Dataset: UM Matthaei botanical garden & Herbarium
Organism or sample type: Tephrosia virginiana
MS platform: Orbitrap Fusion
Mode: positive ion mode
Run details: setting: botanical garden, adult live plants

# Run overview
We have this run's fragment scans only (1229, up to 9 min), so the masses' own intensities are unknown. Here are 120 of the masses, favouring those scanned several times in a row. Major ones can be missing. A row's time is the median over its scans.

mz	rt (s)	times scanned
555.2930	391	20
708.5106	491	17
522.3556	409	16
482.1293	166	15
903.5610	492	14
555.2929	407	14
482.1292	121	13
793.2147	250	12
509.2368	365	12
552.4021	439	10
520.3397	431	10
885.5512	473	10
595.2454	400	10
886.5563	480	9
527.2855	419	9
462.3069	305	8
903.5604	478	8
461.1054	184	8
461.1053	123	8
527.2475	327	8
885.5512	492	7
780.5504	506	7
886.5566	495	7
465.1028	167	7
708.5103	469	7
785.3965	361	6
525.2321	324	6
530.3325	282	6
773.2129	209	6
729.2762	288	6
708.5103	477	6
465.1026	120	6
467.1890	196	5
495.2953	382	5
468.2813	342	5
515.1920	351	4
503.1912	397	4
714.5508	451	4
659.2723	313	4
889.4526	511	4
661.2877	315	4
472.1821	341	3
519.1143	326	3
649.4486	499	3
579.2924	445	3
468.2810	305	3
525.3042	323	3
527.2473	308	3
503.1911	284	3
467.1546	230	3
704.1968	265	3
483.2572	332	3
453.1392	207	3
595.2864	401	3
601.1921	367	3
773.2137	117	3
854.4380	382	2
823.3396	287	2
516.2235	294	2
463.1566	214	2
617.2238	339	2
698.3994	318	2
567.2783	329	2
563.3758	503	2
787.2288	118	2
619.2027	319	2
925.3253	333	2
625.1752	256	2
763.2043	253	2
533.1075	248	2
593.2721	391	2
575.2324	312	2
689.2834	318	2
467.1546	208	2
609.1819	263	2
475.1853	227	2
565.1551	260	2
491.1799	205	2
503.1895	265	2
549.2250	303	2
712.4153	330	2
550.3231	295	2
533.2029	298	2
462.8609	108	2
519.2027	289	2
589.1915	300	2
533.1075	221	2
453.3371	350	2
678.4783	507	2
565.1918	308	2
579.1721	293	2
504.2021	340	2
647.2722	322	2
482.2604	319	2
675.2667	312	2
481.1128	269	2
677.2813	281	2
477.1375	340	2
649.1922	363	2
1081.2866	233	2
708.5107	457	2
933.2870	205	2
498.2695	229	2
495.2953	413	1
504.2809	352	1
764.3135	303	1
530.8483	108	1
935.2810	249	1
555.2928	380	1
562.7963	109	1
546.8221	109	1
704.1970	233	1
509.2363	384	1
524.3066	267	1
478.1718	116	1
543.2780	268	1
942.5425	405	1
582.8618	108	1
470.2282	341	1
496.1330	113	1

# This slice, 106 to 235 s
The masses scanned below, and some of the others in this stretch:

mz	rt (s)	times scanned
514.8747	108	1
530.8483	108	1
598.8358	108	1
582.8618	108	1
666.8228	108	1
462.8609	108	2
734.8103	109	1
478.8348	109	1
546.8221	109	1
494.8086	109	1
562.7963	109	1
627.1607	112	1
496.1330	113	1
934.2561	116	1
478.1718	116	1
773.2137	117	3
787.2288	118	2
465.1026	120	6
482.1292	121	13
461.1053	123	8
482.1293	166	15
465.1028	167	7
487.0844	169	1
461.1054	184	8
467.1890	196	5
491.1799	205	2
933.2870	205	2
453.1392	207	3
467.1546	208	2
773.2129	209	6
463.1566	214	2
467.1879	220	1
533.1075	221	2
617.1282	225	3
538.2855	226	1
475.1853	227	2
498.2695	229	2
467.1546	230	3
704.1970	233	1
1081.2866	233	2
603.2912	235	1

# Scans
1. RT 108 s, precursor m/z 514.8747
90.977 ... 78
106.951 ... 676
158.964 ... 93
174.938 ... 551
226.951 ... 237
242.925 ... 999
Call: Reads as inorganic or metal-containing ion.

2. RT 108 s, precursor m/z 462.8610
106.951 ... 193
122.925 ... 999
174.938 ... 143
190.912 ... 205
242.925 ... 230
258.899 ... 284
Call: Reads as inorganic or metal-containing ion.

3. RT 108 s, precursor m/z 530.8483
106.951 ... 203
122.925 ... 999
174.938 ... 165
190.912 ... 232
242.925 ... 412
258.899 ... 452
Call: Reads as inorganic or metal-containing ion.

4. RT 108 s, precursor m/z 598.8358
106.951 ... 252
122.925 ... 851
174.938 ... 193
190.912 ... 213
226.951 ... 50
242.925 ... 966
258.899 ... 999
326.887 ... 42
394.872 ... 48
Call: Reads as inorganic or metal-containing ion.

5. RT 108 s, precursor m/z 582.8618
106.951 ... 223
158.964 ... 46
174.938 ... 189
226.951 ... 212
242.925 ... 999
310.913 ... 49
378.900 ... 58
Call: Reads as inorganic or metal-containing ion.

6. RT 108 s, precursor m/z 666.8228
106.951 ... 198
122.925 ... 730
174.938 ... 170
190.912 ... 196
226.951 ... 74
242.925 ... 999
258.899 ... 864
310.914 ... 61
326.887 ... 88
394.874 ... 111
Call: Reads as inorganic or metal-containing ion.

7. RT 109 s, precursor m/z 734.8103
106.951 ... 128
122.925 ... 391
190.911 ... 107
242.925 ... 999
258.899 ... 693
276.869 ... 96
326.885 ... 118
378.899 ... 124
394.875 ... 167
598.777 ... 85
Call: Probably not a sample metabolite as such: salt cluster ion, C10O10F15Na4K2+.

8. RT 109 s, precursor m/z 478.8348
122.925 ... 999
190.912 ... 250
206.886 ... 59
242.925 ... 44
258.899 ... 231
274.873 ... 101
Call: Reads as inorganic or metal-containing ion.

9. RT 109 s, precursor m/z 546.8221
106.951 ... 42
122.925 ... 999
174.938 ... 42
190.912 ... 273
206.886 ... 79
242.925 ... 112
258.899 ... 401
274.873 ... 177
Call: Reads as inorganic or metal-containing ion.

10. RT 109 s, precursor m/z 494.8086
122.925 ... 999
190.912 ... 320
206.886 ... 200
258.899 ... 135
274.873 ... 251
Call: Reads as inorganic or metal-containing ion.

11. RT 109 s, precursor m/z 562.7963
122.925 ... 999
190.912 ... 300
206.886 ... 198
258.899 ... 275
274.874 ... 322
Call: Reads as inorganic or metal-containing ion.

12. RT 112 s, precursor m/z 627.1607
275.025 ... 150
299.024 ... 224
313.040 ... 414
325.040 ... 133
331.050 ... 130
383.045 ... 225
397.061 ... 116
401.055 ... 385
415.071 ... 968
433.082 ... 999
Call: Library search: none. Ranked ion formulas (unconfirmed): C25H31N4O13S+ 0.11.

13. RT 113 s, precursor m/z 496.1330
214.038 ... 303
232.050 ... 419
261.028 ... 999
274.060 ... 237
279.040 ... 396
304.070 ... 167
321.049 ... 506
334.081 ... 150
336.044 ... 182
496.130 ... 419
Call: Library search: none. No confident formula. Losses from the precursor: C6H10O5 to 334.081.

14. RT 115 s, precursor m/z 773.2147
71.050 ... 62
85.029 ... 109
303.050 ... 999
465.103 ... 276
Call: Fragment formulas: 465.103 C21H21O12+, 303.050 C15H11O7+, 85.029 C4H5O2+, 71.050 C4H7O+. Ion C33H41O21+, likely [M+H]+ of C33H40O21; structure open. Class: Flavonoids.
Possible structures for C33H40O21 [M+H]+ (probability): CC1OC(OC2C(Oc3c(-c4ccc(O)c(O)c4)oc4cc(OC5OC(CO)C(O)C(O)C5O)cc(O)c4c3=O)OC(CO)C(O)C2O)C(O)C(O)C1O 8% | CC1OC(OCC2OC(Oc3c(-c4ccc(O)cc4)oc4cc(O)c(OC5OC(CO)C(O)C(O)C5O)c(O)c4c3=O)C(O)C(O)C2O)C(O)C(O)C1O 4% | CC1OC(OCC2OC(Oc3cc(O)c4c(=O)c(OC5OC(CO)C(O)C(O)C5O)c(-c5ccc(O)c(O)c5)oc4c3)C(O)C(O)C2O)C(O)C(O)C1O 3% | not listed 85%

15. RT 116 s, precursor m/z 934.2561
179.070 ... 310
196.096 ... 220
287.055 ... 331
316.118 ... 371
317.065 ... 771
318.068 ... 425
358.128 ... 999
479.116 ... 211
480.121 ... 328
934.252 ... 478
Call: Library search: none. No confident formula.

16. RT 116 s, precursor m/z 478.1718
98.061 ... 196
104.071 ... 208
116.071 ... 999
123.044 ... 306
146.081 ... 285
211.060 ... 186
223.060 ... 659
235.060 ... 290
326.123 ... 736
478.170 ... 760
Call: Tentative composition C23H28NO10+. A better scan would help confirm this.

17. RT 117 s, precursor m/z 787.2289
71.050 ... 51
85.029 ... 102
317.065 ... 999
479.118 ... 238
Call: Peaks explained: 479.118 C22H23O12+, 317.065 C16H13O7+, 85.029 C4H5O2+, 71.050 C4H7O+. Ion C34H43O21+, likely [M+H]+ of C34H42O21; structure open. Class: Flavonoids.
Possible structures for C34H42O21 [M+H]+ (probability): COc1cc(-c2oc3cc(OC4OC(CO)C(O)C(O)C4O)cc(O)c3c(=O)c2OC2OC(COC3OC(C)C(O)C(O)C3O)C(O)C(O)C2O)ccc1O 12% | COc1cc(-c2oc3cc(OC4OC(CO)C(O)C(O)C4O)cc(O)c3c(=O)c2OC2OC(CO)C(O)C(O)C2OC2OC(C)C(O)C(O)C2O)ccc1O 6% | COc1cc(-c2oc3cc(OC4OC(COC5OC(C)C(O)C(O)C5O)C(O)C(O)C4O)cc(O)c3c(=O)c2OC2OC(CO)C(O)C(O)C2O)ccc1O 5% | COc1ccc(-c2oc3cc(OC4OC(CO)C(O)C(O)C4O)cc(O)c3c(=O)c2OC2OC(COC3OC(C)C(O)C(O)C3O)C(O)C(O)C2O)cc1O 5% | not listed 72%

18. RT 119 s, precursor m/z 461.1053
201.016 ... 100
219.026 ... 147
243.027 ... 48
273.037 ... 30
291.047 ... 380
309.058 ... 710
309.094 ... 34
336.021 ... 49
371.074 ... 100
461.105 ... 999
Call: Fragment formulas: 309.058 C12H14NaO8+, 291.047 C12H12NaO7+, 219.026 C9H8NaO5+, 201.016 C9H6NaO4+. Ion C20H22NaO11+, likely [M+Na]+ of C20H22O11; structure open.

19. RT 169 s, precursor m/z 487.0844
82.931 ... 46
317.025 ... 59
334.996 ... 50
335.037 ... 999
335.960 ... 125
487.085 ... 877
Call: The ion is C21H20NaO12+. A better scan would help confirm this.

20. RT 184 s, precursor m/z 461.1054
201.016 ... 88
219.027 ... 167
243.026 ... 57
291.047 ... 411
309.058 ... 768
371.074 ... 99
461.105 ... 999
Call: Assigned ions: 309.058 C12H14NaO8+, 291.047 C12H12NaO7+, 219.027 C9H8NaO5+. Ion C20H22NaO11+, likely [M+Na]+ of C20H22O11; structure open.

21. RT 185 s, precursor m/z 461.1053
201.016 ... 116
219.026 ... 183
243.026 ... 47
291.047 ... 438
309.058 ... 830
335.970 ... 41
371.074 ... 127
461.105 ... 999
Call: Fragments: 371.074 C17H16NaO8+, 309.058 C12H14NaO8+, 291.047 C12H12NaO7+. Ion C20H22NaO11+, likely [M+Na]+ of C20H22O11; structure open.

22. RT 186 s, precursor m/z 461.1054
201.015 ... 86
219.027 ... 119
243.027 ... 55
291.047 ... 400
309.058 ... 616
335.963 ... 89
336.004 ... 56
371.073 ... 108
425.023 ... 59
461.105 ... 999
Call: Fragment formulas: 371.073 C17H16NaO8+, 309.058 C12H14NaO8+, 291.047 C12H12NaO7+, 243.027 C11H8NaO5+, 219.027 C9H8NaO5+, 201.015 C9H6NaO4+. Ion C20H22NaO11+, likely [M+Na]+ of C20H22O11; structure open.

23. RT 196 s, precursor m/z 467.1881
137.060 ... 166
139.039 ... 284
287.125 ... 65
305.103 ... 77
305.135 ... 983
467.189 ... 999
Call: Peaks explained: 305.135 C15H22NaO5+, 287.125 C15H20NaO4+, 139.039 C7H7O3+, 137.060 C8H9O2+. Ion C21H32NaO10+, likely [M+Na]+ of C21H32O10; structure open.

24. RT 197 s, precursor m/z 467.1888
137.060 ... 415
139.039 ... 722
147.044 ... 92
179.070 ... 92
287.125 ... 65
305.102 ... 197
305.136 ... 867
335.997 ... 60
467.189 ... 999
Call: Assigned ions: 305.136 C15H22NaO5+, 305.102 C14H18NaO6+, 179.070 C10H11O3+, 147.044 C9H7O2+, 139.039 C7H7O3+, 137.060 C8H9O2+. Ion C21H32NaO10+, likely [M+Na]+ of C21H32O10; structure open.

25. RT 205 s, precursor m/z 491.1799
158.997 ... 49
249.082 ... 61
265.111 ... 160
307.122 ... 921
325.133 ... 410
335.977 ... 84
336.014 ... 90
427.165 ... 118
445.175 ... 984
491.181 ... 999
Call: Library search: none. Ranked ion formulas (unconfirmed): C19H31N4O9S+ 0.19. Losses from the precursor: CH2O2 to 445.175, CH2O2 + H2O to 427.165.

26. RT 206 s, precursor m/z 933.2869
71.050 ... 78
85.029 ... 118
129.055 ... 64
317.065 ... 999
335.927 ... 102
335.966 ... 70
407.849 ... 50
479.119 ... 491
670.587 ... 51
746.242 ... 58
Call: Assigned product ions: 479.119 C22H23O12+, 317.065 C16H13O7+, 129.055 C6H9O3+, 85.029 C4H5O2+, 71.050 C4H7O+. Ion C40H53O25+, likely [M+H]+ of C40H52O25; structure open. Class: Flavonoids.
Possible structures for C40H52O25 [M+H]+ (probability): COc1cc(-c2oc3cc(OC4OC(CO)C(O)C(O)C4O)cc(O)c3c(=O)c2OC2OC(COC3OC(C)C(O)C(O)C3O)C(O)C(O)C2OC2OC(C)C(O)C(O)C2O)ccc1O 18% | not listed 82%

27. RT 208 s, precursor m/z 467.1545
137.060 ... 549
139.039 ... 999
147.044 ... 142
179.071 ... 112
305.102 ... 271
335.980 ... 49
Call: Assigned ions: 305.102 C16H17O6+, 147.044 C9H7O2+, 139.039 C7H7O3+, 137.060 C8H9O2+. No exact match. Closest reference: Catechin 3-O-glucose, OCC1OC(OC2Cc3c(O)cc(O)cc3OC2c2ccc(O)c(O)c2)C(O)C(O)C1O ([M+H]+ 453.1391), shifted by +14.0157 (+CH2). That gives C22H26O11 ([M+H]+). Reads as one more CH2 (methylated form or homolog). The link is tentative.

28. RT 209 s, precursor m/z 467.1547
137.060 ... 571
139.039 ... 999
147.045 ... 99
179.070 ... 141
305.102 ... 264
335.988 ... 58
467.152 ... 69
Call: Level 3: related to the [M+H]+ ion of Catechin 3-O-glucose, OCC1OC(OC2Cc3c(O)cc(O)cc3OC2c2ccc(O)c(O)c2)C(O)C(O)C1O, with +CH2 (+14.0157 Da). Ion C22H27O11+, neutral C22H26O11. Reads as one more CH2 (methylated form or homolog). Treat the relationship as a lead only.

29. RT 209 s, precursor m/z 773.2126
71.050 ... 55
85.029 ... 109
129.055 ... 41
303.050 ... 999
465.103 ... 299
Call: Assigned ions: 465.103 C21H21O12+, 303.050 C15H11O7+. Ion C33H41O21+, likely [M+H]+ of C33H40O21; structure open.
Possible structures for C33H40O21 [M+H]+ (probability): CC1OC(OC2C(Oc3c(-c4ccc(O)c(O)c4)oc4cc(OC5OC(CO)C(O)C(O)C5O)cc(O)c4c3=O)OC(CO)C(O)C2O)C(O)C(O)C1O 8% | CC1OC(OCC2OC(Oc3c(-c4ccc(O)cc4)oc4cc(O)c(OC5OC(CO)C(O)C(O)C5O)c(O)c4c3=O)C(O)C(O)C2O)C(O)C(O)C1O 4% | CC1OC(OCC2OC(Oc3cc(O)c4c(=O)c(OC5OC(CO)C(O)C(O)C5O)c(-c5ccc(O)c(O)c5)oc4c3)C(O)C(O)C2O)C(O)C(O)C1O 3% | not listed 85%

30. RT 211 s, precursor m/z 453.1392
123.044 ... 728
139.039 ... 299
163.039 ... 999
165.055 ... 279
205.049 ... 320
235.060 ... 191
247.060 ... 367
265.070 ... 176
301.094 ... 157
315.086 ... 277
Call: Fragment formulas: 247.060 C13H11O5+, 163.039 C9H7O3+, 123.044 C7H7O2+. [M+H]+ of C21H24O11; a weak lead is Catechin 6-C-glucoside, OCC1OC(c2c(O)cc3c(c2O)CC(O)C(c2ccc(O)c(O)c2)O3)C(O)C(O)C1O or something close to it. Class: Flavonoids.
Possible structures for C21H24O11 [M+H]+ (probability): Catechin 6-C-glucoside, OCC1OC(c2c(O)cc3c(c2O)CC(O)C(c2ccc(O)c(O)c2)O3)C(O)C(O)C1O 21% | epicatechin 8-C-beta-D-glucopyranoside, OCC1OC(c2c(O)cc(O)c3c2OC(c2ccc(O)c(O)c2)C(O)C3)C(O)C(O)C1O 5% | not listed 74%

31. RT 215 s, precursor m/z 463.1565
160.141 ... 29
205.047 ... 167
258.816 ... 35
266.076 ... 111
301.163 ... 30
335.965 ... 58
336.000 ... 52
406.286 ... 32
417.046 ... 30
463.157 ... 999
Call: The ion is C21H28NaO10+. A better scan would help confirm this.

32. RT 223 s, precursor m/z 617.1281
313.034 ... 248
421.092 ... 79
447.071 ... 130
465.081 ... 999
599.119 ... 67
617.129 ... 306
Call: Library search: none. Ranked ion formulas (unconfirmed): C25H30O16P+ 0.36.

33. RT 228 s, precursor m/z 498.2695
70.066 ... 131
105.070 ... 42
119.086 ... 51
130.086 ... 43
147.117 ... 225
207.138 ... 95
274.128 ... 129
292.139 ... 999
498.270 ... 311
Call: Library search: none. Ranked ion formulas (unconfirmed): C25H40NO9+ 0.83. Under C25H40NO9+: fragment formulas: 292.139 C12H22NO7+, 274.128 C12H20NO6+, 207.138 C13H19O2+, 147.117 C11H15+.

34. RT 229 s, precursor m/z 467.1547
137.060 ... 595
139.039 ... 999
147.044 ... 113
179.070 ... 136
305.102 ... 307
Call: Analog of Catechin 3-O-glucose (OCC1OC(OC2Cc3c(O)cc(O)cc3OC2c2ccc(O)c(O)c2)C(O)C(O)C1O); mass difference +14.0157, +CH2. Ion C22H27O11+, neutral C22H26O11. Probably one more CH2 (methylated form or homolog); the site is not known. The link is tentative.

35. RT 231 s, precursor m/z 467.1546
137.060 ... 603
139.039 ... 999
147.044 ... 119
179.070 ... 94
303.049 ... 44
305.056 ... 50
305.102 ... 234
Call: Fragments: 305.102 C16H17O6+, 179.070 C10H11O3+, 147.044 C9H7O2+, 139.039 C7H7O3+, 137.060 C8H9O2+. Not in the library, but it fragments like Catechin 3-O-glucose (OCC1OC(OC2Cc3c(O)cc(O)cc3OC2c2ccc(O)c(O)c2)C(O)C(O)C1O) offset by +14.0157 = +CH2. That gives C22H26O11 ([M+H]+). Suggests one more CH2 (methylated form or homolog). The link is tentative.

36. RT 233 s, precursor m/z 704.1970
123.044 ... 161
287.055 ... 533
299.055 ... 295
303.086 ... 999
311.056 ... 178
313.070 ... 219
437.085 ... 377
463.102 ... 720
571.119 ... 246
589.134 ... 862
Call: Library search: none. Ranked ion formulas (unconfirmed): C28H38N3O16S+ 0.33.

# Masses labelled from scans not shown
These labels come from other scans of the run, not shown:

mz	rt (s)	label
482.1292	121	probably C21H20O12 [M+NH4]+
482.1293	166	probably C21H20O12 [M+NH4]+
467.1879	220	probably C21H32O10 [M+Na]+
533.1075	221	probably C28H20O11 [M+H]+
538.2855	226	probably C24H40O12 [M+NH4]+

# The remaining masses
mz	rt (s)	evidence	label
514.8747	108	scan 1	probably an inorganic or metal-containing ion
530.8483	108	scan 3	probably an inorganic or metal-containing ion
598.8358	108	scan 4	probably an inorganic or metal-containing ion
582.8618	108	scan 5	probably an inorganic or metal-containing ion
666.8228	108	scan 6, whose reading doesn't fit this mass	unknown
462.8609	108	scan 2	probably an inorganic or metal-containing ion
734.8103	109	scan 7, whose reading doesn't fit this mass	unknown
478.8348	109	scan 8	probably an inorganic or metal-containing ion
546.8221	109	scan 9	probably an inorganic or metal-containing ion
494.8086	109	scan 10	probably an inorganic or metal-containing ion
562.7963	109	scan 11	probably an inorganic or metal-containing ion
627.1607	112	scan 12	unknown
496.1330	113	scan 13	unknown
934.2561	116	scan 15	unknown
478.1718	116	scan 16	tentatively C23H28NO10+
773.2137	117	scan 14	probably C33H40O21 [M+H]+
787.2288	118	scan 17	probably C34H42O21 [M+H]+
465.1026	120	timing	probably [M+H]+ of the molecule that gives 482.1292 (C21H20O12)
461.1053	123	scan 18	probably C20H22O11 [M+Na]+
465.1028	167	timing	probably [M+H]+ of the molecule that gives 482.1293 (C21H20O12)
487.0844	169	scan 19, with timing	probably [M+Na]+ of the molecule that gives 482.1293 (C21H20O12)
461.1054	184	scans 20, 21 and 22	probably C20H22O11 [M+Na]+
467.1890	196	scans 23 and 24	probably C21H32O10 [M+Na]+
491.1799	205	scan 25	unknown
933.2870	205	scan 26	probably C40H52O25 [M+H]+
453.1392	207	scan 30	tentatively Catechin 6-C-glucoside or an isomer, C21H24O11 [M+H]+
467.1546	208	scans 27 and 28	probably C22H26O11 [M+H]+
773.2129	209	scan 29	probably C33H40O21 [M+H]+
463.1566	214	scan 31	probably C21H28NaO10+
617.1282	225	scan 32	unknown
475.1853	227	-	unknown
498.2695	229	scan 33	unknown
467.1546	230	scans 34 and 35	probably C22H26O11 [M+H]+
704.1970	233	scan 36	unknown
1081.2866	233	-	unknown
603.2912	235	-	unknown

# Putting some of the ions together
- At 121 s, 2 masses probably come from one molecule, C21H20O12: 482.1292 [M+NH4]+ and 465.1026 [M+H]+.
- At 166 s, 3 masses probably come from one molecule, C21H20O12: 482.1293 [M+NH4]+, 465.1028 [M+H]+ and 487.0844 [M+Na]+.